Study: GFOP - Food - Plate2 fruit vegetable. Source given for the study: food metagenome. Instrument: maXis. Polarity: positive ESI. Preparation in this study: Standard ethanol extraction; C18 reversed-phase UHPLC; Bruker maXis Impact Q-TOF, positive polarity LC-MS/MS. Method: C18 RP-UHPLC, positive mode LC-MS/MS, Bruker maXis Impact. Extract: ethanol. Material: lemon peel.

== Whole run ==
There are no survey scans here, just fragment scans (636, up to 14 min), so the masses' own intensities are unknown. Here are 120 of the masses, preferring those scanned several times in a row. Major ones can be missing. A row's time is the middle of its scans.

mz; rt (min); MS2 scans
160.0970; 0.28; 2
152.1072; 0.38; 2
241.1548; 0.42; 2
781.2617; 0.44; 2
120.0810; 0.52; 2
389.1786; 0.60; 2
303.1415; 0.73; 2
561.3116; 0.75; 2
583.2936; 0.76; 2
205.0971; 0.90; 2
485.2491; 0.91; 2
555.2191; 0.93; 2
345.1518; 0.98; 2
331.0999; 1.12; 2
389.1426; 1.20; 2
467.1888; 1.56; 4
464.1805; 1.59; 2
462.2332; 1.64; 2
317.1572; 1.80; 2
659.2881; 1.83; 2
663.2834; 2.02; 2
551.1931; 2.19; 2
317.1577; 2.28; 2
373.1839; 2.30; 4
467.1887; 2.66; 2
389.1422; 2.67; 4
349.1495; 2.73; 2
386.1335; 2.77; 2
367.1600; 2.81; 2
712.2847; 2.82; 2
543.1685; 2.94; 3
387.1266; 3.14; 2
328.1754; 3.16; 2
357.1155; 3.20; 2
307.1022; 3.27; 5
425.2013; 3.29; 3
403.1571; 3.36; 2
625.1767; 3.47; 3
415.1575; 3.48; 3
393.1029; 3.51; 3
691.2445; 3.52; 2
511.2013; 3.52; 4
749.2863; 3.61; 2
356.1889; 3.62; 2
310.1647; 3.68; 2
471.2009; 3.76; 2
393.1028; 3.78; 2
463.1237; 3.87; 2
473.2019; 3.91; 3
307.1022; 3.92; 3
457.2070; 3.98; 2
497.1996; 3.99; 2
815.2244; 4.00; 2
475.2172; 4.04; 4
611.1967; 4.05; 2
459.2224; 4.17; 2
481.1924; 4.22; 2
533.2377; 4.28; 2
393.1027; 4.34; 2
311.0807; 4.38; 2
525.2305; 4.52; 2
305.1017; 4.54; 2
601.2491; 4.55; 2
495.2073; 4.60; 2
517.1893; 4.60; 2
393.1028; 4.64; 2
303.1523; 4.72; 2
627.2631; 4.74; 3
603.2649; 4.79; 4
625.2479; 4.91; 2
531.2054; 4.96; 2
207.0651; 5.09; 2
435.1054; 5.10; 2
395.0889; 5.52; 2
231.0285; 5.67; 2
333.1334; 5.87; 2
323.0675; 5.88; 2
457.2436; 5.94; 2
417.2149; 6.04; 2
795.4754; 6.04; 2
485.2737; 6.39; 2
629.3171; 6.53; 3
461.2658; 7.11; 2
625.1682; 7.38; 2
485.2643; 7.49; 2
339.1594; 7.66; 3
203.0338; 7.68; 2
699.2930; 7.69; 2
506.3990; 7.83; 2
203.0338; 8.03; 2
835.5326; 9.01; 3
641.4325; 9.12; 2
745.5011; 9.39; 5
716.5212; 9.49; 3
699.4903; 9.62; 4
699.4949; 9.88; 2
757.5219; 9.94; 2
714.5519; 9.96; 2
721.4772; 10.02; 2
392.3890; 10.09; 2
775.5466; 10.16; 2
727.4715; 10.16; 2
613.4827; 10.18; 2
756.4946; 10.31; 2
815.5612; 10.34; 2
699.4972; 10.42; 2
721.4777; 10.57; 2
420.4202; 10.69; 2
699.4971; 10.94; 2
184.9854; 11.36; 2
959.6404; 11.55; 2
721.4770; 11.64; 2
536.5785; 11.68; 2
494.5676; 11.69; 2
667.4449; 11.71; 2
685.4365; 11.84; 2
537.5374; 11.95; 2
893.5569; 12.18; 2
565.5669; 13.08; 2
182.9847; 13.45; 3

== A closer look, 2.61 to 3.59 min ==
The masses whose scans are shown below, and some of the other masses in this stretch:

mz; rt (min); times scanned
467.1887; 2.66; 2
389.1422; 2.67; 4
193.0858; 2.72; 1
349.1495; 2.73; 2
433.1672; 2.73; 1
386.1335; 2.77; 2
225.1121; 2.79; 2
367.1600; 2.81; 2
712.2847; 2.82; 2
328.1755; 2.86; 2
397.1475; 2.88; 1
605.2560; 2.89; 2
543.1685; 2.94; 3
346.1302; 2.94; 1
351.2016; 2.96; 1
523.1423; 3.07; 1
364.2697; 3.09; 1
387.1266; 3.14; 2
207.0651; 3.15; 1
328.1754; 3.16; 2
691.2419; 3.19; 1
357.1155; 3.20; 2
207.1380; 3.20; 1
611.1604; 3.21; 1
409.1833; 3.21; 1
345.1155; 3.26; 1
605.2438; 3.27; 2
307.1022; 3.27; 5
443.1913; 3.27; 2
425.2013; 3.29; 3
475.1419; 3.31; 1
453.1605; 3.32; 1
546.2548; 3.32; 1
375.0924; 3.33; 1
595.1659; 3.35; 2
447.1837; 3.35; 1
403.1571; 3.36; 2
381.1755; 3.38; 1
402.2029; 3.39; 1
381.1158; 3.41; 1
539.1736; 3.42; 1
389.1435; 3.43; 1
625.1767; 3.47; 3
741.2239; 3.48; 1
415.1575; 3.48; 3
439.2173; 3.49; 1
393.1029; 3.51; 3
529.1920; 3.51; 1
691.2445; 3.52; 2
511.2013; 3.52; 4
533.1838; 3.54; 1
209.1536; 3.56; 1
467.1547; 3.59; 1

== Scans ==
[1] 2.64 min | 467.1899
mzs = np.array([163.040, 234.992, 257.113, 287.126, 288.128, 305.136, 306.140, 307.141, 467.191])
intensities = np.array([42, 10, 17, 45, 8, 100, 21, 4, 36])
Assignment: Mass differences fit C6H10O5 to 305.136, C6H12O6 to 287.126.

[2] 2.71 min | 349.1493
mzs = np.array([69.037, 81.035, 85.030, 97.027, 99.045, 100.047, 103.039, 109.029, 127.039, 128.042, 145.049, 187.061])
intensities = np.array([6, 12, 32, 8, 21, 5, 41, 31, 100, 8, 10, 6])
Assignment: Low-mass fragments fit 127.039 C6H7O3+, 109.029 C6H5O2+, 103.039 C4H7O3+.

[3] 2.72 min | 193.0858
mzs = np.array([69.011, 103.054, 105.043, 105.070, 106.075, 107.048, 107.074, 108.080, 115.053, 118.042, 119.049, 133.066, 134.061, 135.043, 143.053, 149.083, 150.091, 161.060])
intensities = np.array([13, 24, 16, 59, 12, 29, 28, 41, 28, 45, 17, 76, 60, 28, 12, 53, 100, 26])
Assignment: Composition C11H13O3+; not identified further.

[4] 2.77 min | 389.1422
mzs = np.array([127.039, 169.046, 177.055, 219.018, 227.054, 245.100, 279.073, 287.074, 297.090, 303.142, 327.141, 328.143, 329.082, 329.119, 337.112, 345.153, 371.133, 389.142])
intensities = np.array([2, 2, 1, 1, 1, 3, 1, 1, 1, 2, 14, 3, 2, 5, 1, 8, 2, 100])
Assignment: Best ion formula, uncertain: C15H26NaO10+. Confidence 0.55.
Peak formulas, by exact mass:
  127.039: C6H7O3+
  177.055: C10H9O3+
  245.100: C9H18NaO6+
  287.074: C10H16NaO8+
  303.142: C12H24NaO7+ (loss of C3H2O3)
  327.141: C14H24NaO7+ (loss of CH2O3)
  337.112: C13H21O10+ (loss of C2H5Na)
  389.142: precursor

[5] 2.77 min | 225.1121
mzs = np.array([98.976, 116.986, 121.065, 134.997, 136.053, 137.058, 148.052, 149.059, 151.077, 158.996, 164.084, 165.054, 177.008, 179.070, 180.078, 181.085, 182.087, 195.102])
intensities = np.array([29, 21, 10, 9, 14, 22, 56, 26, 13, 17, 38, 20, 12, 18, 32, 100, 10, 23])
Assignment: Likely formula C12H16O4 ([M+H]+, ion C12H17O4+). Confidence 0.71.
Peak formulas, by exact mass:
  121.065: C8H9O+
  136.053: C8H8O2+•
  148.052: C9H8O2+•
  149.059: C9H9O2+ (loss of C3H8O2)
  165.054: C9H9O3+ (loss of C3H8O)
  179.070: C10H11O3+ (loss of C2H6O)
  180.078: C10H12O3+•
  181.085: C10H13O3+ (loss of C2H4O)
  195.102: C11H15O3+ (loss of CH2O)
Chance of each structure for C12H16O4 [M+H]+:
  3-(3,4,5-trimethoxyphenyl)propanal, COc1cc(CCC=O)cc(OC)c1OC (0.13)
  something else (0.87)

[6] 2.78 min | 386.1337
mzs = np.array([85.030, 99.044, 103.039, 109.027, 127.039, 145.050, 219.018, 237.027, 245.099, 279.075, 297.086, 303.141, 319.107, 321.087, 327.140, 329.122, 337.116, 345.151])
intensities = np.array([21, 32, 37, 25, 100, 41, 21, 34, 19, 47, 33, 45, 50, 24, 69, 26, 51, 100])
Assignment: Low-mass fragments fit 103.039 C4H7O3+, 99.044 C5H7O2+.

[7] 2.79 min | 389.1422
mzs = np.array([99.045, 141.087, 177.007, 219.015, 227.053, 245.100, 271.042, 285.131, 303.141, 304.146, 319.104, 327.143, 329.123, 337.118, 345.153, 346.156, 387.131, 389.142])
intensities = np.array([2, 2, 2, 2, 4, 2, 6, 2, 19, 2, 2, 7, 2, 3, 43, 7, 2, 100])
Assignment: Likely formula C15H26O10 ([M+Na]+, ion C15H26NaO10+).

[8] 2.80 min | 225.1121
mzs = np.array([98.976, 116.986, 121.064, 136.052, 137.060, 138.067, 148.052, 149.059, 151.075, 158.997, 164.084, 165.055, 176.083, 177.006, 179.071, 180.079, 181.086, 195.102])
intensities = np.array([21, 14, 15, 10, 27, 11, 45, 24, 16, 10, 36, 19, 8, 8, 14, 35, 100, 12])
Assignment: Likely formula C12H16O4 ([M+H]+, ion C12H17O4+). Confidence 0.72.
Peak formulas, by exact mass:
  121.064: C8H9O+
  136.052: C8H8O2+•
  137.060: C8H9O2+ (loss of C4H8O2)
  138.067: C8H10O2+•
  148.052: C9H8O2+•
  149.059: C9H9O2+ (loss of C3H8O2)
  151.075: C9H11O2+ (loss of C3H6O2)
  164.084: C10H12O2+•
  165.055: C9H9O3+ (loss of C3H8O)
  179.071: C10H11O3+ (loss of C2H6O)
  180.079: C10H12O3+•
  181.086: C10H13O3+ (loss of C2H4O)
  195.102: C11H15O3+ (loss of CH2O)
Chance of each structure for C12H16O4 [M+H]+:
  3-(3,4,5-trimethoxyphenyl)propanal, COc1cc(CCC=O)cc(OC)c1OC (0.13)
  something else (0.87)

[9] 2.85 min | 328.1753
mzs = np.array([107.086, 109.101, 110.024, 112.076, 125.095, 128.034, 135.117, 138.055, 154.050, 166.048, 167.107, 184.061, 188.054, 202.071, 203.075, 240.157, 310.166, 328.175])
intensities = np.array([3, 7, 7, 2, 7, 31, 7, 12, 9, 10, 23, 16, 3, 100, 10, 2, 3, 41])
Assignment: Likely formula C16H25NO6 ([M+H]+, ion C16H26NO6+). Confidence 0.78.
Peak formulas, by exact mass:
  109.101: C8H13+
  110.024: C5H4NO2+
  125.095: C8H13O+
  128.034: C5H6NO3+
  135.117: C10H15+
  138.055: C7H8NO2+
  154.050: C7H8NO3+
  167.107: C10H15O2+
  184.061: C8H10NO4+
  202.071: C8H12NO5+
  328.175: precursor

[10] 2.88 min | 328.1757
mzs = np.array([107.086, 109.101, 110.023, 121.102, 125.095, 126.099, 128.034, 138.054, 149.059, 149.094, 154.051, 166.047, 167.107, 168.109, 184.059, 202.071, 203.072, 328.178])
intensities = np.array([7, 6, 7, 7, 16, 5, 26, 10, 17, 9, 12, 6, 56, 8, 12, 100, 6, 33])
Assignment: Likely formula C16H25NO6 ([M+H]+, ion C16H26NO6+). Confidence 0.76.
Peak formulas, by exact mass:
  107.086: C8H11+
  109.101: C8H13+
  110.023: C5H4NO2+
  121.102: C9H13+
  128.034: C5H6NO3+
  138.054: C7H8NO2+
  149.059: C9H9O2+
  167.107: C10H15O2+
  202.071: C8H12NO5+
  328.178: precursor

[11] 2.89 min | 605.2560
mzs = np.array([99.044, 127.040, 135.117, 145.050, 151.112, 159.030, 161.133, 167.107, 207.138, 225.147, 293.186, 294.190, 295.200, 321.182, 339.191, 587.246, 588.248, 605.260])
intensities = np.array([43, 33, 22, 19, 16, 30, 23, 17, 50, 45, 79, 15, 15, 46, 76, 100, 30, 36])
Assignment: Mass differences fit H2O to 587.246. Low-mass fragments fit 167.107 C10H15O2+, 151.112 C10H15O+, 145.050 C6H9O4+, 99.044 C5H7O2+.

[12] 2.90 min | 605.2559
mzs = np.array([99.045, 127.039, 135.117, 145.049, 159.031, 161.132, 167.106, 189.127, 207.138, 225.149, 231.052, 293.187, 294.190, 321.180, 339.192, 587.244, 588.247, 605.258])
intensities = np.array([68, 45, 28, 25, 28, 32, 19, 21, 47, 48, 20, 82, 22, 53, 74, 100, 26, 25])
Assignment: Mass differences fit H2O to 587.244. Low-mass fragments fit 127.039 C6H7O3+.

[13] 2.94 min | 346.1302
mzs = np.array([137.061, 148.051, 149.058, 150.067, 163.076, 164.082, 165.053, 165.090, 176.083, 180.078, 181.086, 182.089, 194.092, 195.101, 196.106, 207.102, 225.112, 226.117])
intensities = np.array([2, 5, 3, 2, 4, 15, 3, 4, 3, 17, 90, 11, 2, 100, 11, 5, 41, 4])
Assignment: Best ion formula, uncertain: C15H24NO6S+. Confidence 0.61.
Peak formulas, by exact mass:
  163.076: C10H11O2+
  164.082: C10H12O2+•
  180.078: C10H12O3+•
  181.086: C10H13O3+
  195.101: C11H15O3+
  207.102: C12H15O3+
  225.112: C12H17O4+

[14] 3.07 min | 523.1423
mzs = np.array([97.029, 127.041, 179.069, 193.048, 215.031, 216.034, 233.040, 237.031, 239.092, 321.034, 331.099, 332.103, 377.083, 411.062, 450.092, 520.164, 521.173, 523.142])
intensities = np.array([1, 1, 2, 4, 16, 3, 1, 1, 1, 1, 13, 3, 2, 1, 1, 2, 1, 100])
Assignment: Likely COc1cc2ccc(=O)oc2cc1OC1OC(COC2OC(C)C(O)C(O)C2O)C(O)C(O)C1O or a close isomer (C22H28O13, [M+Na]+). Confidence 0.73.
Peak formulas, by exact mass:
  179.069: C10H11O3+
  215.031: C10H8NaO4+
  239.092: C12H15O5+
  331.099: C12H20NaO9+
  377.083: C16H18NaO9+
  523.142: precursor

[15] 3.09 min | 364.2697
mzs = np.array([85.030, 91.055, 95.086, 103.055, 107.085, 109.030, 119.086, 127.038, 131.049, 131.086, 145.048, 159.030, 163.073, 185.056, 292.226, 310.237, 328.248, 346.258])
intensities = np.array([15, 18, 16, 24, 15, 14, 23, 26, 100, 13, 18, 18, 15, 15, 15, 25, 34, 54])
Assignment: Likely formula C18H37NO6 ([M+H]+, ion C18H38NO6+). Confidence 0.79.
Peak formulas, by exact mass:
  95.086: C7H11+
  103.055: C8H7+
  107.085: C8H11+
  119.086: C9H11+
  127.038: C6H7O3+
  131.049: C9H7O+
  131.086: C10H11+
  292.226: C18H30NO2+
  310.237: C18H32NO3+ (loss of 3 H2O)
  328.248: C18H34NO4+ (loss of 2 H2O)
  346.258: C18H36NO5+ (loss of H2O)
Chance of each structure for C18H37NO6 [M+H]+:
  OCCCC(O)CCCCCCCCC(O)C1NC(CO)C(O)C1O (0.32)
  OCCCC(O)C(O)CCCCCCCCC1NC(CO)C(O)C1O (0.13)
  N-dodecyl-2,3,4,5,6-pentahydroxyhexanamide, CCCCCCCCCCCCNC(=O)C(O)C(O)C(O)C(O)CO (0.11)
  something else (0.44)

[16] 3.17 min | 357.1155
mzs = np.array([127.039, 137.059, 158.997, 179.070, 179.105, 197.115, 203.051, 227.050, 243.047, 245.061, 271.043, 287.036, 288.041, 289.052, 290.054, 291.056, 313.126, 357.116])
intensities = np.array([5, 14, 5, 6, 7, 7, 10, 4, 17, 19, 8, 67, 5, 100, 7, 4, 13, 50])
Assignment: Likely formula C14H22O9 ([M+Na]+, ion C14H22NaO9+). Confidence 0.83.
Peak formulas, by exact mass:
  127.039: C6H7O3+
  137.059: C8H9O2+
  179.070: C10H11O3+
  179.105: C9H16NaO2+
  197.115: C9H18NaO3+
  243.047: C8H12NaO7+
  271.043: C9H12NaO8+ (loss of C5H10O)
  287.036: C9H12NaO9+ (loss of C5H10)
  289.052: C9H14NaO9+ (loss of C5H8)
  313.126: C13H22NaO7+ (loss of CO2)
  357.116: precursor
Chance of each structure for C14H22O9 [M+Na]+:
  C=CC(C)(C)OC1OC(COC(=O)CC(=O)O)C(O)C(O)C1O (in silico) (0.09)
  CC(C)=CCOC1OC(COC(=O)CC(=O)O)C(O)C(O)C1O (in silico) (0.03)
  something else (0.88)

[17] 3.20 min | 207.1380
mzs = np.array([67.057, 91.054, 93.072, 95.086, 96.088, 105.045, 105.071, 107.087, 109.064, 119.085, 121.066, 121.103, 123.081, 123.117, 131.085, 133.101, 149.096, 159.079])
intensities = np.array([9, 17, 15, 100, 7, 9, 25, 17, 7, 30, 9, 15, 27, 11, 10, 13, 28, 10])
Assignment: Likely formula C13H18O2 ([M+H]+, ion C13H19O2+). Confidence 0.81.
Peak formulas, by exact mass:
  91.054: C7H7+
  95.086: C7H11+
  105.071: C8H9+
  109.064: C7H9O+ (loss of C6H10O)
  119.085: C9H11+ (loss of C4H8O2)
  121.066: C8H9O+ (loss of C5H10O)
  123.081: C8H11O+ (loss of C5H8O)
  123.117: C9H15+ (loss of C4H4O2)
  131.085: C10H11+ (loss of C3H8O2)
  133.101: C10H13+ (loss of C3H6O2)
  149.096: C10H13O+ (loss of C3H6O)
  159.079: C11H11O+
Chance of each structure for C13H18O2 [M+H]+:
  4-Oxo-b-ionone, CC(=O)C=CC1=C(C)C(=O)CCC1(C)C (0.06)
  3,5,5-trimethyl-4-[(E)-3-oxobut-1-enyl]cyclohex-3-en-1-one, CC(=O)C=CC1=C(C)CC(=O)CC1(C)C (0.04)
  something else (0.90)

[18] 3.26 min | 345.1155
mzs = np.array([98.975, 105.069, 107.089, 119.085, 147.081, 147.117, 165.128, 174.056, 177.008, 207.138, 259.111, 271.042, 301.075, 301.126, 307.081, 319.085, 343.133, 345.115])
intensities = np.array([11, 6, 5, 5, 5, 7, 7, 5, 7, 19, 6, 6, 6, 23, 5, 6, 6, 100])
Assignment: Ranked ion formulas (unconfirmed): C19H21O4S+ 0.24. Mass differences fit CO2 to 301.126. Low-mass fragments fit 165.128 C11H17O+, 119.085 C9H11+.

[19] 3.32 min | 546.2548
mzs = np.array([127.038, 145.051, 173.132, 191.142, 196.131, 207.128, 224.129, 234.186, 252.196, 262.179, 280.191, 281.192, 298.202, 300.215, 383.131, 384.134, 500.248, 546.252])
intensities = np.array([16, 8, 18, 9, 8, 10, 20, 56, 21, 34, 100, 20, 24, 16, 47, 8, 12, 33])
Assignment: Mass differences fit CH2O2 to 500.248. Low-mass fragments fit 145.051 C7H5N4+.

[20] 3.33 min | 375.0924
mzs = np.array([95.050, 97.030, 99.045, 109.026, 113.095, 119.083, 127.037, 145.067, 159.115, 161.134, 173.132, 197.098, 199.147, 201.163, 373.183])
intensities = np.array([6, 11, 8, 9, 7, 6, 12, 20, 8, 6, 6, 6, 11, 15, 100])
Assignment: Composition C15H19O11+; not identified further. Another ion of the same compound would help confirm this. Much of the strong signal is not assigned to this ion.

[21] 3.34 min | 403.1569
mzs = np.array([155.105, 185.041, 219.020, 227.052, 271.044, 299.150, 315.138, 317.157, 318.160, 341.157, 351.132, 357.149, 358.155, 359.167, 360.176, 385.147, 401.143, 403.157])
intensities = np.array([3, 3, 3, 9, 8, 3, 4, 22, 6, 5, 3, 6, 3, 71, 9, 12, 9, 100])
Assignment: Likely formula C16H28O10 ([M+Na]+, ion C16H28NaO10+). Confidence 0.94.
Peak formulas, by exact mass:
  155.105: C7H16NaO2+
  227.052: C8H12NaO6+
  317.157: C13H26NaO7+ (loss of C3H2O3)
  341.157: C15H26NaO7+ (loss of CH2O3)
  359.167: C15H28NaO8+ (loss of CO2)
  385.147: C16H26NaO9+ (loss of H2O)
  403.157: precursor

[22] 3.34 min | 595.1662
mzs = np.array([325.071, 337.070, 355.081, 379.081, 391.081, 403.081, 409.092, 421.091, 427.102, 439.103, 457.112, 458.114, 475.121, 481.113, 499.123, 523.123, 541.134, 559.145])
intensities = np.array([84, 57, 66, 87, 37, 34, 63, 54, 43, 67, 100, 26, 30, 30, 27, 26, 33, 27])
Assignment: Putatively Vicenin 2 (C27H30O15, [M+H]+): C1(CO)OC(c2c(O)c(C3OC(CO)C(O)C(O)C3O)c(O)c3c(=O)cc(-c4ccc(O)cc4)oc23)C(O)C(O)C1O Ambiguous: 5,7-dihydroxy-3-(4-hydroxyphenyl)-6,8-bis[3,4,5-trihydroxy-6-(hydroxymethyl)oxan-2-yl]chromen-4-one (O=c1c(-c2ccc(O)cc2)coc2c(C3OC(CO)C(O)C(O)C3O)c(O)c(C3OC(CO)C(O)C(O)C3O)c(O)c12) fits too. (Phenylpropanoids and polyketides / Flavonoids).
Peak formulas, by exact mass:
  325.071: C18H13O6+
  337.070: C19H13O6+
  355.081: C19H15O7+
  427.102: C22H19O9+
  457.112: C23H21O10+
  481.113: C25H21O10+
  499.123: C25H23O11+
  523.123: C27H23O11+
  541.134: C27H25O12+ (loss of 3 H2O)
  559.145: C27H27O13+ (loss of 2 H2O)

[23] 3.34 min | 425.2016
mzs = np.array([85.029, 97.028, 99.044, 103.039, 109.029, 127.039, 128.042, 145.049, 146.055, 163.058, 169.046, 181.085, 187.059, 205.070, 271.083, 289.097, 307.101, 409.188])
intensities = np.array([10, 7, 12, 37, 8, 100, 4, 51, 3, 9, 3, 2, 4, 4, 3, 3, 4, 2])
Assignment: Likely formula C18H32O11 ([M+H]+, ion C18H33O11+). Confidence 0.94. Class: Saccharolipids.
Peak formulas, by exact mass:
  85.029: C4H5O2+
  97.028: C5H5O2+
  99.044: C5H7O2+
  103.039: C4H7O3+
  109.029: C6H5O2+
  127.039: C6H7O3+
  145.049: C6H9O4+
  205.070: C8H13O6+

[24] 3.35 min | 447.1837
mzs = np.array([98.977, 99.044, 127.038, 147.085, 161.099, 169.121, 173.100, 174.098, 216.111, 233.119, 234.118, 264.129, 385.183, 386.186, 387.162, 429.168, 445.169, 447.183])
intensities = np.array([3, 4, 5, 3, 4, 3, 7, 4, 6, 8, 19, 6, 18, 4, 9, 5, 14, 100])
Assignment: Appears at about the same time as scan 23, and together they fit one molecule, C18H32O11, as [M+H]+ there and [M+Na]+ here. That would make the ion C18H32NaO11+.

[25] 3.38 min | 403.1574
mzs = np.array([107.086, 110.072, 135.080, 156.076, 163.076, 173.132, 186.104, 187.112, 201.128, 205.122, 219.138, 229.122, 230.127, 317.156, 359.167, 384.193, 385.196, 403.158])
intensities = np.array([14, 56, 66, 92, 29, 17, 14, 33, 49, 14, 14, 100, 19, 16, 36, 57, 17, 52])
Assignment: Likely formula C16H28O10 ([M+Na]+, ion C16H28NaO10+). A better scan would help confirm this. Confidence 0.92.
Peak formulas, by exact mass:
  107.086: C8H11+
  135.080: C9H11O+
  163.076: C10H11O2+
  173.132: C13H17+
  186.104: C13H14O+•
  187.112: C13H15O+
  201.128: C14H17O+
  205.122: C13H17O2+
  219.138: C14H19O2+
  229.122: C15H17O2+
  317.156: C13H26NaO7+ (loss of C3H2O3)
  359.167: C15H28NaO8+ (loss of CO2)
  403.158: precursor

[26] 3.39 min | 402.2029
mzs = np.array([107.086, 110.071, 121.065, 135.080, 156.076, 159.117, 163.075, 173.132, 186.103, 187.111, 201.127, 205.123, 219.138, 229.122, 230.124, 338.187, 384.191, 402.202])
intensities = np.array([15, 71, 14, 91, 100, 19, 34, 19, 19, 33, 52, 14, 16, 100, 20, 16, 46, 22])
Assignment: Likely formula C21H27N3O5 ([M+H]+, ion C21H28N3O5+). Confidence 0.77.
Peak formulas, by exact mass:
  107.086: C8H11+
  110.071: C5H8N3+
  121.065: C8H9O+
  135.080: C9H11O+
  156.076: C6H10N3O2+
  159.117: C12H15+
  163.075: C10H11O2+
  173.132: C13H17+
  187.111: C13H15O+
  201.127: C14H17O+
  205.123: C13H17O2+
  219.138: C14H19O2+
  229.122: C15H17O2+
  338.187: C20H24N3O2+ (loss of CH2O2 + H2O)
  384.191: C21H26N3O4+ (loss of H2O)
  402.202: precursor
Chance of each structure for C21H27N3O5 [M+H]+:
  CC(C=CC1(O)C(C)=CC(=O)CC1(C)C)=CC(=O)NC(Cc1cnc[nH]1)C(=O)O (0.43)
  something else (0.57)

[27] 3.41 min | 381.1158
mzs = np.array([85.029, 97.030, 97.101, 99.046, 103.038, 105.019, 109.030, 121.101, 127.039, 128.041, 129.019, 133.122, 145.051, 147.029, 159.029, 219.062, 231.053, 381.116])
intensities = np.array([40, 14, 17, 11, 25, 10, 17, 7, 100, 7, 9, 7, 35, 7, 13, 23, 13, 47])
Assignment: Likely formula C16H22O9 ([M+Na]+, ion C16H22NaO9+). Confidence 0.78.
Peak formulas, by exact mass:
  85.029: C4H5O2+
  97.101: C7H13+
  121.101: C9H13+
  127.039: C6H7O3+
  133.122: C7H17O2+
  147.029: C5H7O5+
  159.029: C6H7O5+
  219.062: C10H12NaO4+
  381.116: precursor

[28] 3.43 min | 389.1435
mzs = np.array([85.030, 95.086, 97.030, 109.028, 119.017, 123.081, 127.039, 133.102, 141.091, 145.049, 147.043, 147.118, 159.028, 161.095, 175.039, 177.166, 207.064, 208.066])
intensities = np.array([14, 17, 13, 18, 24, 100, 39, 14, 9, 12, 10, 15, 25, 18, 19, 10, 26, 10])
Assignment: Best ion formula, uncertain: C17H25O10+. Confidence 0.83.
Peak formulas, by exact mass:
  95.086: C7H11+
  109.028: C6H5O2+
  123.081: C8H11O+
  127.039: C6H7O3+
  133.102: C10H13+
  141.091: C8H13O2+
  145.049: C6H9O4+
  159.028: C6H7O5+
  161.095: C11H13O+
  175.039: C10H7O3+
  207.064: C11H11O4+

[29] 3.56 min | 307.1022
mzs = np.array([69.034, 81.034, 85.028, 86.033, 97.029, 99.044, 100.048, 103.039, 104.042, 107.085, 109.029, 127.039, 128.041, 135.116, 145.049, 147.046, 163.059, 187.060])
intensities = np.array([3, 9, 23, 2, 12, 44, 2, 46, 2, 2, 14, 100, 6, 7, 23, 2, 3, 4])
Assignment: Composition C12H19O9+; not identified further. Confidence 1.00.
Peak formulas, by exact mass:
  81.034: C5H5O+
  85.028: C4H5O2+
  97.029: C5H5O2+
  99.044: C5H7O2+
  103.039: C4H7O3+
  109.029: C6H5O2+
  127.039: C6H7O3+
  145.049: C6H9O4+
  187.060: C8H11O5+

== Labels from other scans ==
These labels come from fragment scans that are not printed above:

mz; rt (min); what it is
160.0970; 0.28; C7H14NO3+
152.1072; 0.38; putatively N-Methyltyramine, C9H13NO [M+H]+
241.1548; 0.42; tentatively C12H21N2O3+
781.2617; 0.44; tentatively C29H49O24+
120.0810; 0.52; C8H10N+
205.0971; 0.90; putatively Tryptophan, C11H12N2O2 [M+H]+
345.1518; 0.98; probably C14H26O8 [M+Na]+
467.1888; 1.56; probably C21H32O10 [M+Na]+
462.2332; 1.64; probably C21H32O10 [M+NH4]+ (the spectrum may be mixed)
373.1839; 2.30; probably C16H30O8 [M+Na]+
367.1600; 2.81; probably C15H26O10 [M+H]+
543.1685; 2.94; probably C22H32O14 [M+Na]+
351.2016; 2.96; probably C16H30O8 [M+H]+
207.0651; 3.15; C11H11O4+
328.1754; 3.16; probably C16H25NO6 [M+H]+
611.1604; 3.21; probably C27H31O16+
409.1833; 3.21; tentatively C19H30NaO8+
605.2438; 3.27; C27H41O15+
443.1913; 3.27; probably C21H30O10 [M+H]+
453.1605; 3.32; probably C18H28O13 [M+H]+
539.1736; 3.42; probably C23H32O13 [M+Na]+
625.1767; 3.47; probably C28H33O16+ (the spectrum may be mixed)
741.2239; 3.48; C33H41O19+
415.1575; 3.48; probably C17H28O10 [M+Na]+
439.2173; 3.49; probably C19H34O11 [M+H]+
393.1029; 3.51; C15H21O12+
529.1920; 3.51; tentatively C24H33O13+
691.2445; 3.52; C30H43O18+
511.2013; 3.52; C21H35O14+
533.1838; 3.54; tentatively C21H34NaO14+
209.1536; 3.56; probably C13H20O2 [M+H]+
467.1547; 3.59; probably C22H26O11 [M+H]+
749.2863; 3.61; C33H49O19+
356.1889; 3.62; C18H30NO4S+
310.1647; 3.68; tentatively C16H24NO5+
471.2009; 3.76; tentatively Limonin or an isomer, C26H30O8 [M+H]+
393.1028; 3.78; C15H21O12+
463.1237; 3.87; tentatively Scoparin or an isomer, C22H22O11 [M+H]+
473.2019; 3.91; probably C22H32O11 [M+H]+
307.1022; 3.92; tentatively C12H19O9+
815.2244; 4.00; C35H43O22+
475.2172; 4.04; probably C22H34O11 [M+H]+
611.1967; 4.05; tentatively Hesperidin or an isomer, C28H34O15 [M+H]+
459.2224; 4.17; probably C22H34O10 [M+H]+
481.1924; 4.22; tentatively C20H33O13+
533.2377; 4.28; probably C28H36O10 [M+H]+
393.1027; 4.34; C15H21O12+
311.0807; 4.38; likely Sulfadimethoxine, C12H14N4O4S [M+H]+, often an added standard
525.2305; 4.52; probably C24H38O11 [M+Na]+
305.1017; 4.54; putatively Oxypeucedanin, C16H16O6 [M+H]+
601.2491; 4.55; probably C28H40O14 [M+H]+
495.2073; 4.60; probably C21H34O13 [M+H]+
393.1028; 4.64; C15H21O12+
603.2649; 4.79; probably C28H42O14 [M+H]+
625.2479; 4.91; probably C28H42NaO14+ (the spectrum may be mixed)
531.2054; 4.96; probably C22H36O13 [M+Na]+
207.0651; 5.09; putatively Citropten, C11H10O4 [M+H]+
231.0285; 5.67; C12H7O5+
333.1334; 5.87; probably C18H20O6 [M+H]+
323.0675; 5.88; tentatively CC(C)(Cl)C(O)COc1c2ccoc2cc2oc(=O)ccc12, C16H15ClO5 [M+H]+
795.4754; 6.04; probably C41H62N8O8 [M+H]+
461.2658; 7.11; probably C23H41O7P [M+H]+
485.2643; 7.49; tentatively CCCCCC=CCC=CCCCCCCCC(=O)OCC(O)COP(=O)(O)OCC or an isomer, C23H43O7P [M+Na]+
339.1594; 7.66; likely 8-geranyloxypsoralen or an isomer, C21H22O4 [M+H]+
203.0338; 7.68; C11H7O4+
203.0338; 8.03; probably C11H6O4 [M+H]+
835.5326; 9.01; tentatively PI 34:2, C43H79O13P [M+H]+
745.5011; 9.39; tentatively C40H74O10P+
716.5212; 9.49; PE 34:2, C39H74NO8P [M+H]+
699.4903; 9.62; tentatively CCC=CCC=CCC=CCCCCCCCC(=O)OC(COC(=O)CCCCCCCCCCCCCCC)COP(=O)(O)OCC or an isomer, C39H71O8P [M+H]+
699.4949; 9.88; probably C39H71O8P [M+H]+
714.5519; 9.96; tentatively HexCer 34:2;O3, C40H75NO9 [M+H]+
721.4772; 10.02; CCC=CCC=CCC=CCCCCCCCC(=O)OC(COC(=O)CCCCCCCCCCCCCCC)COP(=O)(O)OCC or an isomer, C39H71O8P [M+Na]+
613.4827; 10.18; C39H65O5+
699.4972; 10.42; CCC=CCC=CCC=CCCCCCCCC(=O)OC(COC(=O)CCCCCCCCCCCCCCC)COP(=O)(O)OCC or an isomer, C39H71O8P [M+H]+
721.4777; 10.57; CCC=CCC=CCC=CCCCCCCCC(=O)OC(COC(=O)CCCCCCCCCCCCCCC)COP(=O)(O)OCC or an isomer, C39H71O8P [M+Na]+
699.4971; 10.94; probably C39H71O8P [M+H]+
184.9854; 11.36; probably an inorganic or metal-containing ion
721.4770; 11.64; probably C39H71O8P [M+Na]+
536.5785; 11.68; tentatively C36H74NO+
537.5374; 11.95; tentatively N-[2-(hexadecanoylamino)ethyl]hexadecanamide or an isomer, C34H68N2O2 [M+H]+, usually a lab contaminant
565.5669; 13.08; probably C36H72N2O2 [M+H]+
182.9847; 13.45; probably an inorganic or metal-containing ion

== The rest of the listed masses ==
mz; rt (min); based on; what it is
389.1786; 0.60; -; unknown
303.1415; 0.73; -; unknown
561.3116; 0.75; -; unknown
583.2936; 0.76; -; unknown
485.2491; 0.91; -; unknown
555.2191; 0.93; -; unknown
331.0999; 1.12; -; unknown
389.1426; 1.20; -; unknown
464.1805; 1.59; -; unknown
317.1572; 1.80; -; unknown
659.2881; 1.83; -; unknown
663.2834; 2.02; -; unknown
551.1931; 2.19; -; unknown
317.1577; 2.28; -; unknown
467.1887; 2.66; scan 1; unknown
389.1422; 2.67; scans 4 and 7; probably C15H26O10 [M+Na]+
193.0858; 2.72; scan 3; probably C11H13O3+
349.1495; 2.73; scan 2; unknown
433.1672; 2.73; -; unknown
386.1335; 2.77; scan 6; unknown
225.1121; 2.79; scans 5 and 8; probably C12H16O4 [M+H]+
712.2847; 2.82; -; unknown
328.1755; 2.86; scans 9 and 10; probably C16H25NO6 [M+H]+
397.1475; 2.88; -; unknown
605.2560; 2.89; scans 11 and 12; unknown
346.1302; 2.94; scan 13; tentatively C15H24NO6S+
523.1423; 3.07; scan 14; likely COc1cc2ccc(=O)oc2cc1OC1OC(COC2OC(C)C(O)C(O)C2O)C(O)C(O)C1O or an isomer, C22H28O13 [M+Na]+
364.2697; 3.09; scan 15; probably C18H37NO6 [M+H]+
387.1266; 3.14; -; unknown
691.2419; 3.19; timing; probably [2M+Na]+ of the molecule that gives 357.1155 (C14H22O9)
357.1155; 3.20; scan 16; probably C14H22O9 [M+Na]+
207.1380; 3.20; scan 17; probably C13H18O2 [M+H]+
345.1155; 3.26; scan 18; unknown
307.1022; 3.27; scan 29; C12H19O9+
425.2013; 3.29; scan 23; probably C18H32O11 [M+H]+
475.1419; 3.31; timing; probably [M+Na]+ of the molecule that gives 453.1605 (C18H28O13)
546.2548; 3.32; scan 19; unknown
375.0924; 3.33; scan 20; probably C15H19O11+ (the spectrum may be mixed)
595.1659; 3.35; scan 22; putatively Vicenin 2 or an isomer, C27H30O15 [M+H]+
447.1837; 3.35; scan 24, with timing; probably [M+Na]+ of the molecule that gives 425.2013 (C18H32O11)
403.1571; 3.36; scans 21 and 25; probably C16H28O10 [M+Na]+
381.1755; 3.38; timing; probably [M+H]+ of the molecule that gives 403.1571 (C16H28O10)
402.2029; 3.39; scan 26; probably C21H27N3O5 [M+H]+
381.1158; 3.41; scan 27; probably C16H22O9 [M+Na]+
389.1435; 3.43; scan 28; tentatively C17H25O10+
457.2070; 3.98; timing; probably [M+H-H2O]+ of the molecule that gives 475.2172 (C22H34O11)
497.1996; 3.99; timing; probably [M+Na]+ of the molecule that gives 475.2172 (C22H34O11)
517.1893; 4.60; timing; probably [M+Na]+ of the molecule that gives 495.2073 (C21H34O13)
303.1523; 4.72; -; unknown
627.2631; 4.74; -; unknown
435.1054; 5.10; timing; probably [2M+Na]+ of the molecule that gives 207.0651 (putatively Citropten)
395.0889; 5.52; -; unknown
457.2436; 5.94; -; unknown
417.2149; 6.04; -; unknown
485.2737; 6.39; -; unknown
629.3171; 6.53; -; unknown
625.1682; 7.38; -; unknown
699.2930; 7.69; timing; probably [2M+Na]+ of the molecule that gives 339.1594 (likely 8-geranyloxypsoralen or an isomer)
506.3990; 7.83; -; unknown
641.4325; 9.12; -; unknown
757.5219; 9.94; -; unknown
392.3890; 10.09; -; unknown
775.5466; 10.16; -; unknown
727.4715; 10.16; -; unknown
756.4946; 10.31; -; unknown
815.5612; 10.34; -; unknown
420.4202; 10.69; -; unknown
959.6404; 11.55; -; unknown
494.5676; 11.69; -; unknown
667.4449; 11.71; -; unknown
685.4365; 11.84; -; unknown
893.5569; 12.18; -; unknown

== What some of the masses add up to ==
- At 3.20 min, 2 masses probably come from one molecule, C14H22O9: 357.1155 [M+Na]+ and 691.2419 [2M+Na]+.
- At 3.29 min, 2 masses probably come from one molecule, C18H32O11: 425.2013 [M+H]+ and 447.1837 [M+Na]+.
- At 3.32 min, 2 masses probably come from one molecule, C18H28O13: 453.1605 [M+H]+ and 475.1419 [M+Na]+.
- At 3.36 min, 2 masses probably come from one molecule, C16H28O10: 403.1571 [M+Na]+ and 381.1755 [M+H]+.
- At 4.04 min, 3 masses probably come from one molecule, C22H34O11: 475.2172 [M+H]+, 497.1996 [M+Na]+ and 457.2070 [M+H-H2O]+.
- At 4.60 min, 2 masses probably come from one molecule, C21H34O13: 495.2073 [M+H]+ and 517.1893 [M+Na]+.
- At 5.09 min, 2 masses probably come from one molecule, putatively Citropten (C11H10O4): 207.0651 [M+H]+ and 435.1054 [2M+Na]+.
- At 7.66 min, 2 masses probably come from one molecule, likely 8-geranyloxypsoralen or an isomer (C21H22O4): 339.1594 [M+H]+ and 699.2930 [2M+Na]+.